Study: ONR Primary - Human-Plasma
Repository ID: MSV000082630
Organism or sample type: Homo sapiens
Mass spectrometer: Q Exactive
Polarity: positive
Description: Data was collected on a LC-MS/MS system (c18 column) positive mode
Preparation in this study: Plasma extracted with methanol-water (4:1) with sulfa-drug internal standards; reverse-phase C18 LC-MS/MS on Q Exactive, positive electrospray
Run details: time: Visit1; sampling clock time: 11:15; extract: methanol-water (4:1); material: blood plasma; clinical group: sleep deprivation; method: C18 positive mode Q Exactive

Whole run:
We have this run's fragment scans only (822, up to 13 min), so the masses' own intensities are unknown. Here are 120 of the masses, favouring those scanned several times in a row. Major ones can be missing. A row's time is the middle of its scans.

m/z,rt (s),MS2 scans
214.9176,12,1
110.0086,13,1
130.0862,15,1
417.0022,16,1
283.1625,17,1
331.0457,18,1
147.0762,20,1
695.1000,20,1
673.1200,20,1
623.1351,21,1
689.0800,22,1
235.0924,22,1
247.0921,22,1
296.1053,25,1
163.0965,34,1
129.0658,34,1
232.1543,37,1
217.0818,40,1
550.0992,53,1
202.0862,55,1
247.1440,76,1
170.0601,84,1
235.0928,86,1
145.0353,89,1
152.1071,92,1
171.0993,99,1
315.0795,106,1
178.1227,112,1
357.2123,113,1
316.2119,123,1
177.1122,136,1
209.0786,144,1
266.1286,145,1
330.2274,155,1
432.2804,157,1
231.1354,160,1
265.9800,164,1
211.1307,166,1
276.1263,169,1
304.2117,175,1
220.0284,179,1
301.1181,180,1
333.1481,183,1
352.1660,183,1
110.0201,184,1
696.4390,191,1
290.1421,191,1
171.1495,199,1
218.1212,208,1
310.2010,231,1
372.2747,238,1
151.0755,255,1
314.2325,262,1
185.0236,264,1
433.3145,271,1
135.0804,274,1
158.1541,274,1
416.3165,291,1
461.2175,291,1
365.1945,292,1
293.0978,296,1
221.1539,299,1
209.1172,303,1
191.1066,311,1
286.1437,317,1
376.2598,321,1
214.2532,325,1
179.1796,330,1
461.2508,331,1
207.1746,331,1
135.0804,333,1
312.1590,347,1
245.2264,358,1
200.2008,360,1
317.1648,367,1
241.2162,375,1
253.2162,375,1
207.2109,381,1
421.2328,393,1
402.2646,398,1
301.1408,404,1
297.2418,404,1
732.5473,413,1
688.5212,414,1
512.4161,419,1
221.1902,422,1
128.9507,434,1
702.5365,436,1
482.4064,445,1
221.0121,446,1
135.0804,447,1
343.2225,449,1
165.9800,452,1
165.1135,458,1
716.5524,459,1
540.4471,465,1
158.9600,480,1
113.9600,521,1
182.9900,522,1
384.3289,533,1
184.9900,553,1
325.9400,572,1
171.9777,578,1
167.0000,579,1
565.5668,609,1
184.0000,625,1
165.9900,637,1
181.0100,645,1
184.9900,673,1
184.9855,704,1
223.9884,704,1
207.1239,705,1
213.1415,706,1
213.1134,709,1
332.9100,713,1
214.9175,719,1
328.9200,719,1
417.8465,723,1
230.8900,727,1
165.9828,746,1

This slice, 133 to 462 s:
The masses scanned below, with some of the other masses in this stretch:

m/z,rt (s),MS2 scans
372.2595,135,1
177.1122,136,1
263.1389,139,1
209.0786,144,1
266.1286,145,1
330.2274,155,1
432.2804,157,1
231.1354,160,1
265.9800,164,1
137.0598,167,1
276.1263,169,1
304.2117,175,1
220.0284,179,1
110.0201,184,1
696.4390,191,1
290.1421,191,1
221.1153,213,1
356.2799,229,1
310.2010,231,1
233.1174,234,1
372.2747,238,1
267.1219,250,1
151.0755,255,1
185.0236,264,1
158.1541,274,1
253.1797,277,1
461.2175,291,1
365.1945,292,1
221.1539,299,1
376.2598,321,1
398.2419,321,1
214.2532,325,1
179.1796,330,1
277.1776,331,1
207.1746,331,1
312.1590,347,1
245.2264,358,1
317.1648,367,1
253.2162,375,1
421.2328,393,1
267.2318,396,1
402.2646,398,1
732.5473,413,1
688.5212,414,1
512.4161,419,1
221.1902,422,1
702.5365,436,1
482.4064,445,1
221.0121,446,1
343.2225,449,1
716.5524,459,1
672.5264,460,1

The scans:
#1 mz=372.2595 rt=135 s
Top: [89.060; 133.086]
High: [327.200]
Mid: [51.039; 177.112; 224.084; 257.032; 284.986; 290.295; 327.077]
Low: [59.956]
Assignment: Likely formula C16H34O8 ([M+NH4]+, ion C16H38NO8+). (p = 0.93). Class: Organooxygen compounds.
Chance of each structure for C16H34O8 [M+NH4]+:
- CCOCCOCCOCCOCCOCCOCCOCCO (20%)
- other (80%)
Peak assignments:
- 89.060: C4H9O2+
- 133.086: C6H13O3+
- 177.112: C8H17O4+

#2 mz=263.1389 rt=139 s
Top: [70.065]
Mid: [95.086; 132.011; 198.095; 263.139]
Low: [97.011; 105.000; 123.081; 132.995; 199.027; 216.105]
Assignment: Likely formula C14H18N2O3 ([M+H]+, ion C14H19N2O3+). (p = 0.90).
Chance of each structure for C14H18N2O3 [M+H]+:
- Prolylyphenylalanine, O=C(O)C(Cc1ccccc1)NC(=O)C1CCCN1 (13%)
- other (87%)
Peak assignments:
- 70.065: C4H8N+
- 95.086: C7H11+
- 263.139: precursor

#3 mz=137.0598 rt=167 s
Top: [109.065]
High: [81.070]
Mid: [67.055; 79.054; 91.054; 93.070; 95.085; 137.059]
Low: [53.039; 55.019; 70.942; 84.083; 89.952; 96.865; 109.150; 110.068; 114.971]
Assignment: Ion formula C8H9O2+; adduct and structure open. (p = 1.00).
Peak assignments:
- 67.055: C5H7+ loss of C3H2O2
- 79.054: C6H7+ loss of C2H2O2
- 81.070: C6H9+ loss of C2O2
- 91.054: C7H7+ loss of CH2O2
- 93.070: C7H9+ loss of CO2
- 109.065: C7H9O+ loss of CO
- 137.059: precursor

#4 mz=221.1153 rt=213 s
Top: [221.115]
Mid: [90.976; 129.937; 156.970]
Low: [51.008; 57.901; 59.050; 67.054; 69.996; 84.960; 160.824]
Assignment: By mass alone: 67.054 C5H7+, 59.050 C3H7O+.

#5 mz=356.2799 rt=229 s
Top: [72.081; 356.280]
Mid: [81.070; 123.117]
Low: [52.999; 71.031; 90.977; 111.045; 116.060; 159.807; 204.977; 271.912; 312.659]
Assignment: Likely formula C20H37NO4 ([M+H]+, ion C20H38NO4+). (p = 0.97). Class: Fatty Acyls.
Chance of each structure for C20H37NO4 [M+H]+:
- CN1C(C)(C)CC(OC(=O)CCCCCCCCC(=O)O)CC1(C)C (48%)
- CN1CCC(OC(=O)CCCCCCCCC(=O)O)C(C)(C)C1(C)C (10%)
- CN1CC(C)(C)C(OC(=O)CCCCCCCCC(=O)O)CC1(C)C (4%)
- other (38%)
Peak assignments:
- 72.081: C4H10N+
- 81.070: C6H9+
- 123.117: C9H15+
- 356.280: precursor

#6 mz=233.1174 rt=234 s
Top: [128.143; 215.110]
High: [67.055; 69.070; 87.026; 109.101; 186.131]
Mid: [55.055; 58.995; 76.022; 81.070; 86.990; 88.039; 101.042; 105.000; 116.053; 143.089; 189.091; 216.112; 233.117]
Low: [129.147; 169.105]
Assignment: Ion formula probably C14H17O3+.

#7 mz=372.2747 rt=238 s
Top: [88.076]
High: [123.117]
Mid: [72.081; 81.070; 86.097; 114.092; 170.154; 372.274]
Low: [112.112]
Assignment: Likely formula C20H37NO5 ([M+H]+, ion C20H38NO5+). (p = 0.97). Class: Fatty Acyls.
Peak assignments:
- 72.081: C4H10N+
- 81.070: C6H9+
- 86.097: C5H12N+
- 88.076: C4H10NO+
- 114.092: C6H12NO+
- 123.117: C9H15+
- 170.154: C10H20NO+
- 372.274: precursor

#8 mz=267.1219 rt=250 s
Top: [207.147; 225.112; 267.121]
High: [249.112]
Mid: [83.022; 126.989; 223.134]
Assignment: Ion formula probably C14H19O5+. A better scan would help confirm this. (p = 0.76).
Peak assignments:
- 223.134: C13H19O3+ loss of CO2
- 225.112: C12H17O4+ loss of C2H2O
- 249.112: C14H17O4+ loss of H2O
- 267.121: precursor

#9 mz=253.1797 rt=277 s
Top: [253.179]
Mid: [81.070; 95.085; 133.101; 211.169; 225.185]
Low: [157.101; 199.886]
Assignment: Ion formula C15H25O3+; adduct and structure open. (p = 0.98).
Peak assignments:
- 81.070: C6H9+
- 95.085: C7H11+
- 133.101: C10H13+
- 157.101: C12H13+
- 211.169: C13H23O2+ loss of C2H2O
- 225.185: C14H25O2+ loss of CO
- 253.179: precursor

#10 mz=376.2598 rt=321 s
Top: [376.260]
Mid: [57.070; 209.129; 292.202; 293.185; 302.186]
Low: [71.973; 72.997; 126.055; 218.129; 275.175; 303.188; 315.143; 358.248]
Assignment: Likely CC(C)(C)C(=O)Nc1cc(NC(=O)C(C)(C)C)cc(NC(=O)C(C)(C)C)c1 (C21H33N3O3, [M+H]+). (p = 0.76). Class: Benzene and substituted derivatives.
Chance of each structure for C21H33N3O3 [M+H]+:
- CC(C)(C)C(=O)Nc1cc(NC(=O)C(C)(C)C)cc(NC(=O)C(C)(C)C)c1 (76%)
- other (24%)
Peak assignments:
- 57.070: C4H9+ (piece *C(C)(C)C)
- 126.055: C6H8NO2+
- 209.129: C11H17N2O2+
- 218.129: C12H16N3O+
- 275.175: C16H23N2O2+ (piece *c1cc(NC(=O)C(C)(C)C)cc(NC(=O)C(C)(C)C)c1)
- 292.202: C16H26N3O2+ (piece *Nc1cc(NC(=O)C(C)(C)C)cc(NC(=O)C(C)(C)C)c1)
- 293.185: C16H25N2O3+ loss of C5H9N
- 302.186: C17H24N3O2+ loss of C4H10O
- 358.248: C21H32N3O2+ loss of H2O
- 376.260: precursor

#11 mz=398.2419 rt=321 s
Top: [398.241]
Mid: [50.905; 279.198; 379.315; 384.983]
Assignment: Comes out with scan 10, and the two masses fit one molecule, C21H33N3O3, as [M+H]+ there and [M+Na]+ here. So this ion is probably C21H33N3NaO3+.

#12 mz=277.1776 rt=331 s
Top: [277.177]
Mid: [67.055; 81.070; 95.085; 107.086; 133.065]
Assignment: Ion formula C15H26NaO3+; adduct and structure open. This ion alone may not settle the call. (p = 0.94).
Peak assignments:
- 67.055: C5H7+
- 81.070: C6H9+
- 95.085: C7H11+
- 107.086: C8H11+
- 133.065: C9H9O+
- 277.177: precursor

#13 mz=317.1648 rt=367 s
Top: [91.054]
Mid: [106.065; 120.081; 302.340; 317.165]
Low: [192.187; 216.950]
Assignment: Likely formula C21H20N2O ([M+H]+, ion C21H21N2O+). (p = 0.96).
Chance of each structure for C21H20N2O [M+H]+:
- N,N-dibenzyl-N'-phenylurea, O=C(Nc1ccccc1)N(Cc1ccccc1)Cc1ccccc1 (48%)
- O=C(NCc1ccccc1)N(Cc1ccccc1)c1ccccc1 (3%)
- other (49%)
Peak assignments:
- 91.054: C7H7+
- 106.065: C7H8N+
- 120.081: C8H10N+
- 317.165: precursor

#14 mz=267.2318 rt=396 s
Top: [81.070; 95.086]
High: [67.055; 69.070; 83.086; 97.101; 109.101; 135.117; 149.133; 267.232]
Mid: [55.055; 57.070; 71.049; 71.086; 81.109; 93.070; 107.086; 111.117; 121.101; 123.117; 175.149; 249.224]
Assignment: Ion formula C17H31O2+; adduct and structure open. (p = 0.98).
Peak assignments:
- 55.055: C4H7+
- 57.070: C4H9+
- 67.055: C5H7+
- 69.070: C5H9+
- 71.049: C4H7O+
- 71.086: C5H11+
- 81.070: C6H9+
- 83.086: C6H11+
- 93.070: C7H9+
- 95.086: C7H11+
- 97.101: C7H13+
- 107.086: C8H11+
- 109.101: C8H13+
- 111.117: C8H15+
- 121.101: C9H13+
- 123.117: C9H15+
- 135.117: C10H15+
- 149.133: C11H17+
- 267.232: precursor

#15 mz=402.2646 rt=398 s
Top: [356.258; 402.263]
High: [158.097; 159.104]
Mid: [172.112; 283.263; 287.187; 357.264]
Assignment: Likely formula C24H35NO4 ([M+H]+, ion C24H36NO4+). (p = 0.85).
Peak assignments:
- 158.097: C11H12N+
- 159.104: C11H13N+•
- 172.112: C12H14N+
- 287.187: C18H25NO2+•
- 356.258: C23H34NO2+ loss of CH2O2
- 402.263: precursor

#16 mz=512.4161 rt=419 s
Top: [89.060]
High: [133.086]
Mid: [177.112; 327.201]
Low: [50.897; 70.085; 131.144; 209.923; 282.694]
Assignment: Likely formula C26H54O8 ([M+NH4]+, ion C26H58NO8+). (p = 0.96). Class: Organooxygen compounds.
Peak assignments:
- 89.060: C4H9O2+
- 133.086: C6H13O3+
- 177.112: C8H17O4+
- 327.201: C14H31O8+

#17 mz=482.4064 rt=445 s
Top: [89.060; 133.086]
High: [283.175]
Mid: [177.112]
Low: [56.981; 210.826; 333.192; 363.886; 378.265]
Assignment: Likely formula C25H52O7 ([M+NH4]+, ion C25H56NO7+). (p = 0.93). Class: Organooxygen compounds.
Chance of each structure for C25H52O7 [M+NH4]+:
- CCCCCCCCCCCCCOCCOCCOCCOCCOCCOCCO (28%)
- CCCCCCCCCCCC(C)OCCOCCOCCOCCOCCOCCO (in silico) (6%)
- other (66%)
Peak assignments:
- 283.175: C12H27O7+

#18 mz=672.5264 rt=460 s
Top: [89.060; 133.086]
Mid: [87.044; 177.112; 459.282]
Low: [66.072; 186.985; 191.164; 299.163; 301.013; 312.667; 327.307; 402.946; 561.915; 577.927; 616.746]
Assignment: Likely formula C34H70O11 ([M+NH4]+, ion C34H74NO11+). (p = 0.91). Class: Organooxygen compounds.
Chance of each structure for C34H70O11 [M+NH4]+:
- CCCCCCCCCCCCCCOCCOCCOCCOCCOCCOCCOCCOCCOCCOCCO (28%)
- CCCCCCCCCCCCC(C)OCCOCCOCCOCCOCCOCCOCCOCCOCCOCCO (in silico) (5%)
- other (67%)
Peak assignments:
- 87.044: C4H7O2+
- 89.060: C4H9O2+
- 133.086: C6H13O3+
- 177.112: C8H17O4+

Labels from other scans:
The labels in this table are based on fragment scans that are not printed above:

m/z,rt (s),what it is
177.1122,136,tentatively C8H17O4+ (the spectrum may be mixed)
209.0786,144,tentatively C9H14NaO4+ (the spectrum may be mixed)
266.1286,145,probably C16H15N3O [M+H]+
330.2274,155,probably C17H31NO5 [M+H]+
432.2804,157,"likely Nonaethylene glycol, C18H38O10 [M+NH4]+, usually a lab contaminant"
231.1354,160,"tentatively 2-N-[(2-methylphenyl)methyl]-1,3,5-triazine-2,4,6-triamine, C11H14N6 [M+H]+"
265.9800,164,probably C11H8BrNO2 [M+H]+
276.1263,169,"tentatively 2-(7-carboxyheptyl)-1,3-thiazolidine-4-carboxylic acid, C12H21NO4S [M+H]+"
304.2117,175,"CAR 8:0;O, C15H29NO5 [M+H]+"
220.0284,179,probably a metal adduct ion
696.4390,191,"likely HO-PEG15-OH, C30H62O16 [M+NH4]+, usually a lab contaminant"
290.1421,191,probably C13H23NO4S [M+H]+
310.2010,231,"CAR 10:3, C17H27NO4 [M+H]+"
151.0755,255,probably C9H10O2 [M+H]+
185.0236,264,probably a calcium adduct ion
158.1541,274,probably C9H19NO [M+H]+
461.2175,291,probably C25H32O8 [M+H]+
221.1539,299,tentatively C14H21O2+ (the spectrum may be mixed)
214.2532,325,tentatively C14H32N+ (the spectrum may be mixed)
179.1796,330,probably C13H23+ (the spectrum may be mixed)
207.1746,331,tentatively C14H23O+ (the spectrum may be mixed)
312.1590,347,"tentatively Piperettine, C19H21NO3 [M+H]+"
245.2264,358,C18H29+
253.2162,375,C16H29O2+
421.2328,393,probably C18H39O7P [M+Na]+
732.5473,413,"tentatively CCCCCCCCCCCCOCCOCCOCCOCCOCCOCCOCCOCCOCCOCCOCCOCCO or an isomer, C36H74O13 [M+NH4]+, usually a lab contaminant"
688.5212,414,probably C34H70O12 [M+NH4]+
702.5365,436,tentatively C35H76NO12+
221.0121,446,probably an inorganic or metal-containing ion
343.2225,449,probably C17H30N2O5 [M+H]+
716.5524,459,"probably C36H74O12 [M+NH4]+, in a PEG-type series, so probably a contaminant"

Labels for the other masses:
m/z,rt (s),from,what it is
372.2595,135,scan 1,probably C16H34O8 [M+NH4]+
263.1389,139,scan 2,probably C14H18N2O3 [M+H]+
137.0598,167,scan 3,C8H9O2+
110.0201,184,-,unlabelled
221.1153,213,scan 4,unlabelled
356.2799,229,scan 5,probably C20H37NO4 [M+H]+
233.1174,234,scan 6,tentatively C14H17O3+
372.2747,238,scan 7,probably C20H37NO5 [M+H]+
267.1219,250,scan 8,tentatively C14H19O5+
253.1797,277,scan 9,C15H25O3+
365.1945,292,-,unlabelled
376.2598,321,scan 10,"likely CC(C)(C)C(=O)Nc1cc(NC(=O)C(C)(C)C)cc(NC(=O)C(C)(C)C)c1, C21H33N3O3 [M+H]+, usually a lab contaminant"
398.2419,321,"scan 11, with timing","probably [M+Na]+ of the molecule that gives 376.2598 (C21H33N3O3), usually a lab contaminant"
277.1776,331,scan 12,probably C15H26NaO3+
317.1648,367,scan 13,probably C21H20N2O [M+H]+
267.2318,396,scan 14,C17H31O2+
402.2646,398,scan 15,probably C24H35NO4 [M+H]+
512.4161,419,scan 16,probably C26H54O8 [M+NH4]+
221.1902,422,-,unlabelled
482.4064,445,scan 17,probably C25H52O7 [M+NH4]+
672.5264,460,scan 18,"probably C34H70O11 [M+NH4]+, in a PEG-type series, so probably a contaminant"

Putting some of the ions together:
- At 321 s, 2 masses probably come from one molecule, likely CC(C)(C)C(=O)Nc1cc(NC(=O)C(C)(C)C)cc(NC(=O)C(C)(C)C)c1 (C21H33N3O3), usually a lab contaminant: 376.2598 [M+H]+ and 398.2419 [M+Na]+.